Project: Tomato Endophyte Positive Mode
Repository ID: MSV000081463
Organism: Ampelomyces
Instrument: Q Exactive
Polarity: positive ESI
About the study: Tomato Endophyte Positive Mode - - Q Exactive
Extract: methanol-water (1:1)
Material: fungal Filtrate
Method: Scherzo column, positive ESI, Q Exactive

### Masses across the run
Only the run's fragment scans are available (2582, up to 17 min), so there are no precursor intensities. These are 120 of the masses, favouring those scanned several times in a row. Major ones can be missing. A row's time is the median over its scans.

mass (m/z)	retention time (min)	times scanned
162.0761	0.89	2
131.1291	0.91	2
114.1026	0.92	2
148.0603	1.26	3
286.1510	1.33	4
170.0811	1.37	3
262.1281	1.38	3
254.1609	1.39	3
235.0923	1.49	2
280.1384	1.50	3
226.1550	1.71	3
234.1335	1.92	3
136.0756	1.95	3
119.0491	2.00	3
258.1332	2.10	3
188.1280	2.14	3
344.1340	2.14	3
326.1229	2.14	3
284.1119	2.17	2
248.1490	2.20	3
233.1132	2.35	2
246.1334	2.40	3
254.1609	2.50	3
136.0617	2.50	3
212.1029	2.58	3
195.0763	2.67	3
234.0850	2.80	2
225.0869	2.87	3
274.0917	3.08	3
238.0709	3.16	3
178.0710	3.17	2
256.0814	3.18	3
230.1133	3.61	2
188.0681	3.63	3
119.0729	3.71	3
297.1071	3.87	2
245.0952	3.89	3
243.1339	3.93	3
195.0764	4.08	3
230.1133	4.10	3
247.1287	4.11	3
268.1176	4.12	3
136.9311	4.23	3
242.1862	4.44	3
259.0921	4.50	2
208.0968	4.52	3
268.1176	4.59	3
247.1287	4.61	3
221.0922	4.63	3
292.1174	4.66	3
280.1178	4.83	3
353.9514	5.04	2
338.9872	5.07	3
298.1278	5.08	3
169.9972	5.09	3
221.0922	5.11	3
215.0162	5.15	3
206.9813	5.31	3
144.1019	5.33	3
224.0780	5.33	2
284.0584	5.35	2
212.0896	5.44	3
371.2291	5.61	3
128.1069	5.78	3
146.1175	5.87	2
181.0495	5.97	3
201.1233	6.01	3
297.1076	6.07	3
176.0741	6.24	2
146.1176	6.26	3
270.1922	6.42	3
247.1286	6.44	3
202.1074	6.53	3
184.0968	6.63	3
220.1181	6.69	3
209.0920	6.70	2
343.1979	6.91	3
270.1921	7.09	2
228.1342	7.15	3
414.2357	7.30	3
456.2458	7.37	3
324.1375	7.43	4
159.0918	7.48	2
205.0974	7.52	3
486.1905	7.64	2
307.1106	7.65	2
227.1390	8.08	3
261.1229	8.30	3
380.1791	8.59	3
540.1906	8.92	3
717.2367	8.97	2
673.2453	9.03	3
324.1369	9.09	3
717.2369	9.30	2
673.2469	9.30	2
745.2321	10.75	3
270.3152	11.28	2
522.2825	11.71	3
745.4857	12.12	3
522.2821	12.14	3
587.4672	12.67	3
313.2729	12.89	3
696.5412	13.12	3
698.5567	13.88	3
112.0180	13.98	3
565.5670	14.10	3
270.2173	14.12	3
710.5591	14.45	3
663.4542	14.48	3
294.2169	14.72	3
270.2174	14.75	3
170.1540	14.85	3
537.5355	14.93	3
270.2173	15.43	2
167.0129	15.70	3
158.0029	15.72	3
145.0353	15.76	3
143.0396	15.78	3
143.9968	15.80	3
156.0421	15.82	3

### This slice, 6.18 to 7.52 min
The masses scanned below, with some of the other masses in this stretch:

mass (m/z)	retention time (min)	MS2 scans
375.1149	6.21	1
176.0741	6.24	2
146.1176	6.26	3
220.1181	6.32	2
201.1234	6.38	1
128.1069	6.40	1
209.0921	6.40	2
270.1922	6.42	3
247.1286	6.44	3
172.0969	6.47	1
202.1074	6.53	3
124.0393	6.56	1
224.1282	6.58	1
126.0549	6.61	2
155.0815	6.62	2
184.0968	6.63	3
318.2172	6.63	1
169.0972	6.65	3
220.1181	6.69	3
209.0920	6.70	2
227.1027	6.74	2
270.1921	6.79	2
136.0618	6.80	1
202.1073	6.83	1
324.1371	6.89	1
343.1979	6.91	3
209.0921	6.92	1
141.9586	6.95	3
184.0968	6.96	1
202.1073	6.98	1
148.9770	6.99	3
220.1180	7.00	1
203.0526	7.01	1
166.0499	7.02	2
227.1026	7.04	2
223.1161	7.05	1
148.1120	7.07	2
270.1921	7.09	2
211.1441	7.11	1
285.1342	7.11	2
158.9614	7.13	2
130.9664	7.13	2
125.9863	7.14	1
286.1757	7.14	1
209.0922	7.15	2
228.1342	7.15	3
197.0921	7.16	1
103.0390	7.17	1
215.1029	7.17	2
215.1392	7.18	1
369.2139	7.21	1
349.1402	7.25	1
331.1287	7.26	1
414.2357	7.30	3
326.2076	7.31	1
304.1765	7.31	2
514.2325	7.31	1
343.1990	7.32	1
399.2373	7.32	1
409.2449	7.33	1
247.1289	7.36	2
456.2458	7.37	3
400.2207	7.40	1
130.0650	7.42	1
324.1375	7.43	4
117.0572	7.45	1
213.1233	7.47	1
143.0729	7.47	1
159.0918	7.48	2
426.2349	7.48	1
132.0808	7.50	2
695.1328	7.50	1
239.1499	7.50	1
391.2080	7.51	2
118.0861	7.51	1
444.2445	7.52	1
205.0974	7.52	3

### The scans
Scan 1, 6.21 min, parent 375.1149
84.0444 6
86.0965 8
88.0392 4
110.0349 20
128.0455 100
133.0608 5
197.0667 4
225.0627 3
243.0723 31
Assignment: Tentatively Nc1c(C(=O)NC(CC(=O)O)C(=O)O)ncn1C1OC(CO)C(O)C1O or a related isomer (C13H18N4O9, [M+H]+). Class: Purine nucleosides.
Possible structures for C13H18N4O9 [M+H]+ (probability): Nc1c(C(=O)NC(CC(=O)O)C(=O)O)ncn1C1OC(CO)C(O)C1O, p=48% | other, p=52%
Peaks: 84.0444 C4H6NO+ | 86.0965 C5H12N+ | 110.0349 C4H4N3O+ | 128.0455 C4H6N3O2+ | 133.0608 C4H9N2O3+ | 243.0723 C8H11N4O5+

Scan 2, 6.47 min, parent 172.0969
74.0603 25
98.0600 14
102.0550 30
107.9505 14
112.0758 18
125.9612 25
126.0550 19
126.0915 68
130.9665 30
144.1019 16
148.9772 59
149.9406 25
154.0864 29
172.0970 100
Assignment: Ion C8H14NO3+, likely [M+H]+ of C8H13NO3; structure open.
Peaks: 74.0603 C3H8NO+ | 98.0600 C5H8NO+ | 102.0550 C4H8NO2+ | 112.0758 C6H10NO+ | 126.0550 C6H8NO2+ | 126.0915 C7H12NO+ | 144.1019 C7H14NO2+ | 154.0864 C8H12NO2+ | 172.0970 C8H14NO3+ (precursor)

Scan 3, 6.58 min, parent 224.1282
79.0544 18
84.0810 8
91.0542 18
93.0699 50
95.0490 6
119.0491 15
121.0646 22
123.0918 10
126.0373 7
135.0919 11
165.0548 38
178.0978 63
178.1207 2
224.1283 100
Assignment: The ion is C12H18NO3+.
Peaks: 79.0544 C6H7+ | 84.0810 C5H10N+ | 91.0542 C7H7+ | 93.0699 C7H9+ | 95.0490 C6H7O+ | 119.0491 C8H7O+ | 121.0646 C8H9O+ | 165.0548 C9H9O3+ | 224.1283 C12H18NO3+ (precursor)

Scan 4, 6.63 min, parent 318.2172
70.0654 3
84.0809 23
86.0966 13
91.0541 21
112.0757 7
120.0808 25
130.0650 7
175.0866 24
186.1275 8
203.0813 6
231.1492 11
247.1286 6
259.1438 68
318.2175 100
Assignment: Losses from the precursor: C3H9N to 259.1438. By mass alone: 130.0650 C9H8N+, 120.0808 C8H10N+, 112.0757 C6H10NO+, 91.0541 C7H7+, 86.0966 C5H12N+, 84.0809 C5H10N+. Commonly read as 120.0808 (phenylalanine immonium), 91.0541 (benzyl or tropylium), 86.0966 (leucine or isoleucine immonium), though other structures fit. Tentative formulas, best first: C18H28N3O2+ 0.47.

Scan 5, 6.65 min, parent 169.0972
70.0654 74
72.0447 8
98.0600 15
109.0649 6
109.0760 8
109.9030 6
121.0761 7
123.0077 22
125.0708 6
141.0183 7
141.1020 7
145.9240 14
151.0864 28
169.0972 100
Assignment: Tentatively Cyclo(-Ala-Pro), CC1N=C(O)C2CCCN2C1=O (C8H12N2O2, [M+H]+).
Possible structures for C8H12N2O2 [M+H]+ (probability): Cyclo(-Ala-Pro), CC1N=C(O)C2CCCN2C1=O, p=52% | N-ethenyl-N-[2-[ethenyl(formyl)amino]ethyl]formamide, C=CN(C=O)CCN(C=C)C=O, p=3% | 3-[2-[[(Z)-3-oxoprop-1-enyl]amino]ethylamino]prop-2-enal, O=CC=CNCCNC=CC=O, p=3% | other, p=42%
Peaks: 70.0654 C4H8N+ | 72.0447 C3H6NO+ | 98.0600 C5H8NO+ | 109.0649 C7H9O+ | 109.0760 C6H9N2+ | 121.0761 C7H9N2+ | 125.0708 C6H9N2O+ | 141.1020 C7H13N2O+ | 151.0864 C8H11N2O+ | 169.0972 C8H13N2O2+ (precursor)

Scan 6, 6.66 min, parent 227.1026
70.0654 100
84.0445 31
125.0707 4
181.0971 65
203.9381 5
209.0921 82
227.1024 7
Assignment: Tentatively Cyclo(Pro-Glu), O=C(O)CCC1NC(=O)C2CCCN2C1=O or a related isomer (C10H14N2O4, [M+H]+). Class: Carboxylic acids and derivatives.
Peaks: 70.0654 C4H8N+ | 84.0445 C4H6NO+ | 125.0707 C6H9N2O+ | 181.0971 C9H13N2O2+ | 209.0921 C10H13N2O3+ | 227.1024 C10H15N2O4+ (precursor)

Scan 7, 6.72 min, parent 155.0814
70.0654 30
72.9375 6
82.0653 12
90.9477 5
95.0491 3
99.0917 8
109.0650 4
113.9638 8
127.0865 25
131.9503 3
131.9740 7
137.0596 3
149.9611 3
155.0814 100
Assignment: Tentatively Cyclo-prolylglycine, O=C1NCC(=O)N2CCCC12 or a related isomer (C7H10N2O2, [M+H]+). Class: Carboxylic acids and derivatives.
Peaks: 70.0654 C4H8N+ | 82.0653 C5H8N+ | 95.0491 C6H7O+ | 99.0917 C5H11N2+ | 127.0865 C6H11N2O+ | 155.0814 C7H11N2O2+ (precursor)

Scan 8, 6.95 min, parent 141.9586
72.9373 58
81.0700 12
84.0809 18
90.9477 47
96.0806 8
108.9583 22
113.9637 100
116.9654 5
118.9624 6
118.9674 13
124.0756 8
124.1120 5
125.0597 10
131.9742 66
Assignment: Reads as inorganic or metal-containing ion.

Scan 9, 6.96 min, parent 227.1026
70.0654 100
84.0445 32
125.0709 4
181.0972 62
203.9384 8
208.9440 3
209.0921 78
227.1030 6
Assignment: Tentatively Cyclo(Pro-Glu), O=C(O)CCC1NC(=O)C2CCCN2C1=O or a related isomer (C10H14N2O4, [M+H]+). Class: Carboxylic acids and derivatives.
Peaks: 70.0654 C4H8N+ | 84.0445 C4H6NO+ | 181.0972 C9H13N2O2+ | 209.0921 C10H13N2O3+ | 227.1030 C10H15N2O4+ (precursor)

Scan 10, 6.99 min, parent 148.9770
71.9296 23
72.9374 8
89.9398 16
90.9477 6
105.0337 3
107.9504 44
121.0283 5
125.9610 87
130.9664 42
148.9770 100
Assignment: Likely iron adduct ion: FeC2H7NO3+.

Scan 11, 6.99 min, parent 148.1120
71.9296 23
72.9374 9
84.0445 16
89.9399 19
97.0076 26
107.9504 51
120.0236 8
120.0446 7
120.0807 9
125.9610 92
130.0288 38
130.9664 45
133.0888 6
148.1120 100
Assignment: Tentative composition C10H14N+. The call may need more than this one scan. Much of the strong signal is not assigned to this ion.

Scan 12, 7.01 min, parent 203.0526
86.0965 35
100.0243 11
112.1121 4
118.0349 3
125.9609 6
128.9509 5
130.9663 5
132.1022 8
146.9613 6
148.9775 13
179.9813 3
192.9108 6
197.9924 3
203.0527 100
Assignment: No confident match or formula.

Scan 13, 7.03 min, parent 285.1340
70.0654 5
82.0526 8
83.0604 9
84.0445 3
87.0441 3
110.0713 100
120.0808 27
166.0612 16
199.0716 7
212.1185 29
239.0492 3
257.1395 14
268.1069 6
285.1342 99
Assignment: [M+H]+ of C15H16N4O2; probably CYCLO(-HIS-PHE), O=C1NC(Cc2cnc[nH]2)C(=O)NC1Cc1ccccc1 or a near isomer. Class: Carboxylic acids and derivatives.
Peaks: 70.0654 C4H8N+ | 83.0604 C4H7N2+ | 110.0713 C5H8N3+ | 120.0808 C8H10N+ | 166.0612 C7H8N3O2+ | 212.1185 C13H14N3+ | 257.1395 C14H17N4O+ | 285.1342 C15H17N4O2+ (precursor)

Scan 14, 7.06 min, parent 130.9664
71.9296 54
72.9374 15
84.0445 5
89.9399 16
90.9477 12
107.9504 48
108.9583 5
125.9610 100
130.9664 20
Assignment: Reads as inorganic or metal-containing ion.

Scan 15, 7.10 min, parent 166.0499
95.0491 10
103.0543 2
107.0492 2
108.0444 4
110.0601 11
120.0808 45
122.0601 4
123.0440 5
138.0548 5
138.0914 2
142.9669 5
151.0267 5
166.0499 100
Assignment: Ion C8H8NO3+, likely [M+H]+ of C8H7NO3; structure open.

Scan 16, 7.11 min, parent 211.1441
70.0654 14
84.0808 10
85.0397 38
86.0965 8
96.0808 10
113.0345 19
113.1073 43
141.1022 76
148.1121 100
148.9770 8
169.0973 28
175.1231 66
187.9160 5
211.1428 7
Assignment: Ion C11H19N2O2+, likely [M+H]+ of C11H18N2O2; structure open.
Peaks: 70.0654 C4H8N+ | 84.0808 C5H10N+ | 85.0397 C3H5N2O+ | 86.0965 C5H12N+ | 96.0808 C6H10N+ | 113.0345 C4H5N2O2+ | 113.1073 C6H13N2+ | 141.1022 C7H13N2O+ | 148.1121 C10H14N+ | 169.0973 C8H13N2O2+ | 175.1231 C11H15N2+ | 211.1428 C11H19N2O2+ (precursor)

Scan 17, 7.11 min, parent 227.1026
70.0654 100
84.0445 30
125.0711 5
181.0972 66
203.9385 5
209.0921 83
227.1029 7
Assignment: Tentatively Cyclo(Pro-Glu), O=C(O)CCC1NC(=O)C2CCCN2C1=O or a related isomer (C10H14N2O4, [M+H]+). Class: Carboxylic acids and derivatives.
Peaks: 70.0654 C4H8N+ | 84.0445 C4H6NO+ | 125.0711 C6H9N2O+ | 181.0972 C9H13N2O2+ | 209.0921 C10H13N2O3+ | 227.1029 C10H15N2O4+ (precursor)

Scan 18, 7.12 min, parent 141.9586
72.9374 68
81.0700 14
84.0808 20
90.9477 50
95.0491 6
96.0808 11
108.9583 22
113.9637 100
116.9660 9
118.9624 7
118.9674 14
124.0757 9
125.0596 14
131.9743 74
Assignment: Reads as inorganic or metal-containing ion.

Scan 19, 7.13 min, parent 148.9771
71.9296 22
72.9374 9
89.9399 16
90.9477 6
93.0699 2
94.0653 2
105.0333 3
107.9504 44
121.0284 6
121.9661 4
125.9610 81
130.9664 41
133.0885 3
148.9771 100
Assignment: Likely iron adduct ion: FeC2H7NO3+.

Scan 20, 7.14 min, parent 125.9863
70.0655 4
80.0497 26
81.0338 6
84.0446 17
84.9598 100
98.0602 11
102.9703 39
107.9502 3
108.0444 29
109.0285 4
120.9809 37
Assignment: Likely calcium adduct ion: CaC3H4NO2+.

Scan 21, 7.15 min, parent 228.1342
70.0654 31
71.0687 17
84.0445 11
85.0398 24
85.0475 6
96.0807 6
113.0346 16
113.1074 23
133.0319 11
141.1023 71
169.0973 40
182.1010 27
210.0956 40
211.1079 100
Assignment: Ion C10H18N3O3+, likely [M+H]+ of C10H17N3O3; structure open. Class: Carboxylic acids and derivatives.
Possible structures for C10H17N3O3 [M+H]+ (probability): Cordycedipeptide A, CCC(C)C1NC(=O)C(CC(N)=O)NC1=O, p=14% | CC(C)CC1NC(=O)C(CC(N)=O)NC1=O, p=10% | other, p=76%
Peaks: 70.0654 C4H8N+ | 84.0445 C4H6NO+ | 85.0398 C3H5N2O+ | 96.0807 C6H10N+ | 113.0346 C4H5N2O2+ | 113.1074 C6H13N2+ | 141.1023 C7H13N2O+ | 169.0973 C8H13N2O2+ | 211.1079 C10H15N2O3+

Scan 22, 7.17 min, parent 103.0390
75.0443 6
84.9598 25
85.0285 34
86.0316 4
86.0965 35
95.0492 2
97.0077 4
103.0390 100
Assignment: Losses from the precursor: H2O to 85.0285, CO to 75.0443. By mass alone: 85.0285 C4H5O2+, 75.0443 C3H7O2+.

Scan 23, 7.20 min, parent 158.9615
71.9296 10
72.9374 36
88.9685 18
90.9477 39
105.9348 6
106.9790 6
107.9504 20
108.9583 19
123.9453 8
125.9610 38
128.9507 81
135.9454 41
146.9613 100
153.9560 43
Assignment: Reads as salt cluster ion.

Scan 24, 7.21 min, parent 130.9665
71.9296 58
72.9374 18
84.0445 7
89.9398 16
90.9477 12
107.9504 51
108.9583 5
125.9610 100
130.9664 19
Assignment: Reads as inorganic or metal-containing ion.

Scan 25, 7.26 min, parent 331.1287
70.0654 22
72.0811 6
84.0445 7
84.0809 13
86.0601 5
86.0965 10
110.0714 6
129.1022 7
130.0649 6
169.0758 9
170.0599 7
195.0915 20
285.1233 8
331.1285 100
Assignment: Tentative composition C17H19N2O5+.
Peaks: 70.0654 C4H8N+ | 72.0811 C4H10N+ | 84.0445 C4H6NO+ | 84.0809 C5H10N+ | 86.0601 C4H8NO+ | 86.0965 C5H12N+ | 129.1022 C6H13N2O+ | 130.0649 C9H8N+ | 169.0758 C11H9N2+ | 170.0599 C11H8NO+ | 195.0915 C13H11N2+ | 285.1233 C16H17N2O3+ | 331.1285 C17H19N2O5+ (precursor)

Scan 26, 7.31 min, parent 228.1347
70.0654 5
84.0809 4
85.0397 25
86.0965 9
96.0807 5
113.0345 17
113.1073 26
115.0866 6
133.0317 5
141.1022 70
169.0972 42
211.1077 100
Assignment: Ion C10H18N3O3+, likely [M+H]+ of C10H17N3O3; structure open. Class: Carboxylic acids and derivatives.
Possible structures for C10H17N3O3 [M+H]+ (probability): Cordycedipeptide A, CCC(C)C1NC(=O)C(CC(N)=O)NC1=O, p=39% | CC(C)CC1NC(=O)C(CC(N)=O)NC1=O, p=20% | other, p=41%
Peaks: 70.0654 C4H8N+ | 85.0397 C3H5N2O+ | 86.0965 C5H12N+ | 96.0807 C6H10N+ | 113.0345 C4H5N2O2+ | 113.1073 C6H13N2+ | 115.0866 C5H11N2O+ | 141.1022 C7H13N2O+ | 169.0972 C8H13N2O2+ | 211.1077 C10H15N2O3+

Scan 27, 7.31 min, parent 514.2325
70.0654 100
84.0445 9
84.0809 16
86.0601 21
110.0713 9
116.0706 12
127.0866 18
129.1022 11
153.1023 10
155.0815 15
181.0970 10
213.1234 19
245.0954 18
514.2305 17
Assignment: By mass alone: 155.0815 C7H11N2O2+, 153.1023 C8H13N2O+, 129.1022 C6H13N2O+, 127.0866 C6H11N2O+, 116.0706 C5H10NO2+, 110.0713 C5H8N3+, 86.0601 C4H8NO+, 84.0809 C5H10N+, 84.0445 C4H6NO+, 70.0654 C4H8N+. Commonly read as 84.0809 (lysine or pipecolate immonium), 70.0654 (proline immonium), though other structures fit. Tentative formulas, best first: C22H36N5O7S+ 0.11.

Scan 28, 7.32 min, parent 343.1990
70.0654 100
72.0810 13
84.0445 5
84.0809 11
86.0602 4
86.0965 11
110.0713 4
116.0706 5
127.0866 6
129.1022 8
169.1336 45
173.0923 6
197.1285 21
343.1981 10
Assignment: Ion C15H27N4O5+, likely [M+H]+ of C15H26N4O5; structure open. Class: Polypeptides.
Possible structures for C15H26N4O5 [M+H]+ (probability): CC(NC(=O)CNC(=O)C(NC(=O)C1CCCN1)C(C)C)C(=O)O (in silico), p=19% | other, p=81%
Peaks: 70.0654 C4H8N+ | 72.0810 C4H10N+ | 84.0445 C4H6NO+ | 84.0809 C5H10N+ | 86.0602 C4H8NO+ | 86.0965 C5H12N+ | 110.0713 C5H8N3+ | 116.0706 C5H10NO2+ | 127.0866 C6H11N2O+ | 129.1022 C6H13N2O+ | 169.1336 C9H17N2O+ | 173.0923 C7H13N2O3+ | 197.1285 C10H17N2O2+ | 343.1981 C15H27N4O5+ (precursor)

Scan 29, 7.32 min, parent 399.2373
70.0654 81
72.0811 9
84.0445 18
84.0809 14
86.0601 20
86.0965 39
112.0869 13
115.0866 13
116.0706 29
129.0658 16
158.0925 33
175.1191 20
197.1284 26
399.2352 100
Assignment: Ion C17H31N6O5+, likely [M+H]+ of C17H30N6O5; structure open. Class: Polypeptides.
Possible structures (probability): CC(C)CC(NC(=O)C1CCC(=O)N1)C(=O)NC(CCCN=C(N)N)C(=O)O as [M+H]+, p=10% | glutamylleucylarginine, CC(C)CC(NC(=O)C(N)CCC(=O)O)C(=O)NC(CCCN=C(N)N)C(=O)O as [M+H-H2O]+, p=4% | Pyroglutamylisoleucylarginine, CCC(C)C(NC(=O)C1CCC(=O)N1)C(=O)NC(CCCN=C(N)N)C(=O)O as [M+H]+, p=4% | other, p=82%
Peaks: 70.0654 C4H8N+ | 72.0811 C4H10N+ | 84.0445 C4H6NO+ | 84.0809 C5H10N+ | 86.0601 C4H8NO+ | 86.0965 C5H12N+ | 112.0869 C5H10N3+ | 115.0866 C5H11N2O+ | 116.0706 C5H10NO2+ | 129.0658 C5H9N2O2+ | 158.0925 C6H12N3O2+ | 175.1191 C6H15N4O2+ | 197.1284 C10H17N2O2+ | 399.2352 C17H31N6O5+ (precursor)

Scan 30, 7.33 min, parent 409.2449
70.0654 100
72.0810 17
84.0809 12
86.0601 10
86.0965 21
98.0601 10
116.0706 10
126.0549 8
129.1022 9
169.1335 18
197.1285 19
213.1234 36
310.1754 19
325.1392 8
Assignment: Ion C20H33N4O5+, likely [M+H]+ of C20H32N4O5; structure open. Class: Polypeptides.
Possible structures for C20H32N4O5 [M+H]+ (probability): CC(C)C(N)C(=O)N1CCCC1C(=O)N1CCCC1C(=O)N1CCCC1C(=O)O (in silico), p=22% | other, p=78%
Peaks: 70.0654 C4H8N+ | 72.0810 C4H10N+ | 84.0809 C5H10N+ | 86.0601 C4H8NO+ | 86.0965 C5H12N+ | 98.0601 C5H8NO+ | 116.0706 C5H10NO2+ | 126.0549 C6H8NO2+ | 129.1022 C6H13N2O+ | 169.1335 C9H17N2O+ | 197.1285 C10H17N2O2+ | 213.1234 C10H17N2O3+ | 310.1754 C15H24N3O4+

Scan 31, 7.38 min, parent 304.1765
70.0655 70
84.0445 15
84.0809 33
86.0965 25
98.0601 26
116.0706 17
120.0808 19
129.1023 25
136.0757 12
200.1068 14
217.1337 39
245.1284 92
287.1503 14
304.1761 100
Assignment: Tentatively N=C(N)NCCCC1NC(=O)C(Cc2ccccc2)NC1=O or a related isomer (C15H21N5O2, [M+H]+). Class: Carboxylic acids and derivatives.
Peaks: 70.0655 C4H8N+ | 84.0445 C4H6NO+ | 84.0809 C5H10N+ | 86.0965 C5H12N+ | 98.0601 C5H8NO+ | 116.0706 C5H10NO2+ | 120.0808 C8H10N+ | 129.1023 C6H13N2O+ | 136.0757 C8H10NO+ | 200.1068 C13H14NO+ | 217.1337 C13H17N2O+ | 245.1284 C14H17N2O2+ | 287.1503 C15H19N4O2+ | 304.1761 C15H22N5O2+ (precursor)

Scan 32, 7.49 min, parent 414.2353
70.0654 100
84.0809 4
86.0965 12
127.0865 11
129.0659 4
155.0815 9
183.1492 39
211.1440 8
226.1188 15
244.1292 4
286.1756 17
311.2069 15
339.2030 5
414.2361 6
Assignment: Ion C18H32N5O6+, likely [M+H]+ of C18H31N5O6; structure open. Class: Polypeptides.
Peaks: 70.0654 C4H8N+ | 84.0809 C5H10N+ | 86.0965 C5H12N+ | 127.0865 C6H11N2O+ | 155.0815 C7H11N2O2+ | 183.1492 C10H19N2O+ | 211.1440 C11H19N2O2+ | 226.1188 C10H16N3O3+ | 244.1292 C10H18N3O4+ | 286.1756 C13H24N3O4+ | 311.2069 C15H27N4O3+ | 339.2030 C16H27N4O4+ | 414.2361 C18H32N5O6+ (precursor)

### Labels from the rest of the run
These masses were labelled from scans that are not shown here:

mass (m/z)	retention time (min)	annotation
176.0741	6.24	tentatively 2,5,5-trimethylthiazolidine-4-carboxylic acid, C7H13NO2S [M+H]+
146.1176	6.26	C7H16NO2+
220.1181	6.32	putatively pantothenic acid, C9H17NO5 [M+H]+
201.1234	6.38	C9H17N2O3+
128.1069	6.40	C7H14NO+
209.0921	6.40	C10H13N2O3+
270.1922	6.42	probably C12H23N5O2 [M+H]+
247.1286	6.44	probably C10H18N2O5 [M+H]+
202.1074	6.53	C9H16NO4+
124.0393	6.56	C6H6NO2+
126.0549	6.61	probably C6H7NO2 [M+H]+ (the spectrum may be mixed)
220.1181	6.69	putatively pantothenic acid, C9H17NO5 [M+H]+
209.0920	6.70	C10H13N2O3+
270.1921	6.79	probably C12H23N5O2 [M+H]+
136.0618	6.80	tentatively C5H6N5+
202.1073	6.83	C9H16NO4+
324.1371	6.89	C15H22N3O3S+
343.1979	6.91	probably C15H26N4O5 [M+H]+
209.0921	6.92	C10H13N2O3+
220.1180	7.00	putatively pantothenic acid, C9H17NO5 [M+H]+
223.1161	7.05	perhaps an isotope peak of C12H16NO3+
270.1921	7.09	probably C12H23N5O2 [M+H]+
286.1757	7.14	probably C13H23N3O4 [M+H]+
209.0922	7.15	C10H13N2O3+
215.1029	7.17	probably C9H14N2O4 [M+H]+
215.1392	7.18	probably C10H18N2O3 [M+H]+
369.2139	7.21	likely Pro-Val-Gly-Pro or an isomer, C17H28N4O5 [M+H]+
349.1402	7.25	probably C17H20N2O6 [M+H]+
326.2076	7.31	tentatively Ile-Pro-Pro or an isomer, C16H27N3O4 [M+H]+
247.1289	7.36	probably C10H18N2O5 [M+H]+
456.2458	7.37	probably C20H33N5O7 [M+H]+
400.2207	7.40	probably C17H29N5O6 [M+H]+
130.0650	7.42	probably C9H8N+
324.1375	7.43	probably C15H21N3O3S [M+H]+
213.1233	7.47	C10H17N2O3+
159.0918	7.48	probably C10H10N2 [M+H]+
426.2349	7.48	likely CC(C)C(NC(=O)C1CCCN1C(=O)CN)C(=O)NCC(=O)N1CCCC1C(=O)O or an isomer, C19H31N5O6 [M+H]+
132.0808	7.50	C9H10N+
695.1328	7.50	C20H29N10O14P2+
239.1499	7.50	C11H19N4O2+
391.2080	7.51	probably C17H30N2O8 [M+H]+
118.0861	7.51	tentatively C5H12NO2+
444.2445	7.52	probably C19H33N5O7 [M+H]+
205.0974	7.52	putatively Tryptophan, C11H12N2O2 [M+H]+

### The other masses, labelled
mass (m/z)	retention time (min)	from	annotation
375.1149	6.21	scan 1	tentatively Nc1c(C(=O)NC(CC(=O)O)C(=O)O)ncn1C1OC(CO)C(O)C1O or an isomer, C13H18N4O9 [M+H]+
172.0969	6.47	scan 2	probably C8H13NO3 [M+H]+
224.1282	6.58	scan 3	C12H18NO3+
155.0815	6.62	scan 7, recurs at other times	tentatively Cyclo-prolylglycine or an isomer, C7H10N2O2 [M+H]+ (perhaps background, or a peak's tail)
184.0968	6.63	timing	probably [M+H-2H2O]+ of the molecule that gives 220.1181 (putatively pantothenic acid)
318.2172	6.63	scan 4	not assigned
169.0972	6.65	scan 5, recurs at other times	tentatively Cyclo(-Ala-Pro), C8H12N2O2 [M+H]+ (perhaps background, or a peak's tail)
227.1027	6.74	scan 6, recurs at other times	tentatively Cyclo(Pro-Glu) or an isomer, C10H14N2O4 [M+H]+ (perhaps background, or a peak's tail)
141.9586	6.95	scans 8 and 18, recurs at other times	probably an inorganic or metal-containing ion (perhaps background, or a peak's tail)
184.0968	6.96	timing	probably [M+H-2H2O]+ of the molecule that gives 220.1180 (putatively pantothenic acid)
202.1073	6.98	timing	probably [M+H-H2O]+ of the molecule that gives 220.1180 (putatively pantothenic acid)
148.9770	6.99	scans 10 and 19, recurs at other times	probably an iron adduct ion (perhaps background, or a peak's tail)
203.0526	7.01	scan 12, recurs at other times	not assigned (perhaps background, or a peak's tail)
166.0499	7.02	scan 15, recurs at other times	probably C8H7NO3 [M+H]+ (perhaps background, or a peak's tail)
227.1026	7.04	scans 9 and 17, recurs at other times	tentatively Cyclo(Pro-Glu) or an isomer, C10H14N2O4 [M+H]+ (perhaps background, or a peak's tail)
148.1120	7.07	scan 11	tentatively C10H14N+ (the spectrum may be mixed)
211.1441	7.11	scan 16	probably C11H18N2O2 [M+H]+
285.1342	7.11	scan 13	likely CYCLO(-HIS-PHE) or an isomer, C15H16N4O2 [M+H]+
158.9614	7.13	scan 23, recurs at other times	probably a salt cluster ion (perhaps background, or a peak's tail)
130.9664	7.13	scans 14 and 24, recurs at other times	probably an inorganic or metal-containing ion (perhaps background, or a peak's tail)
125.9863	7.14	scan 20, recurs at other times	probably a calcium adduct ion (perhaps background, or a peak's tail)
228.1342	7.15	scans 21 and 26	probably C10H17N3O3 [M+H]+
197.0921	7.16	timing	probably [M+H-H2O]+ of the molecule that gives 215.1029 (C9H14N2O4)
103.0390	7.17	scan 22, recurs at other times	not assigned (perhaps background, or a peak's tail)
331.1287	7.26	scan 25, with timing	probably [M+H-H2O]+ of the molecule that gives 349.1402 (C17H20N2O6)
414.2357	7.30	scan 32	probably C18H31N5O6 [M+H]+
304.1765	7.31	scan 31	tentatively N=C(N)NCCCC1NC(=O)C(Cc2ccccc2)NC1=O or an isomer, C15H21N5O2 [M+H]+
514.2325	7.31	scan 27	not assigned
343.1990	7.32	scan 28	probably C15H26N4O5 [M+H]+
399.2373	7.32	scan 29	probably C17H30N6O5 [M+H]+
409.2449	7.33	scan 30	probably C20H32N4O5 [M+H]+
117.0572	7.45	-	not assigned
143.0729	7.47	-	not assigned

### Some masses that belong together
- At 6.69 min, 2 masses probably come from one molecule, putatively pantothenic acid (C9H17NO5): 220.1181 [M+H]+ and 184.0968 [M+H-2H2O]+.
- At 7.00 min, 3 masses probably come from one molecule, putatively pantothenic acid (C9H17NO5): 220.1180 [M+H]+, 202.1073 [M+H-H2O]+ and 184.0968 [M+H-2H2O]+.
- At 7.17 min, 2 masses probably come from one molecule, C9H14N2O4: 215.1029 [M+H]+ and 197.0921 [M+H-H2O]+.
- At 7.25 min, 2 masses probably come from one molecule, C17H20N2O6: 349.1402 [M+H]+ and 331.1287 [M+H-H2O]+.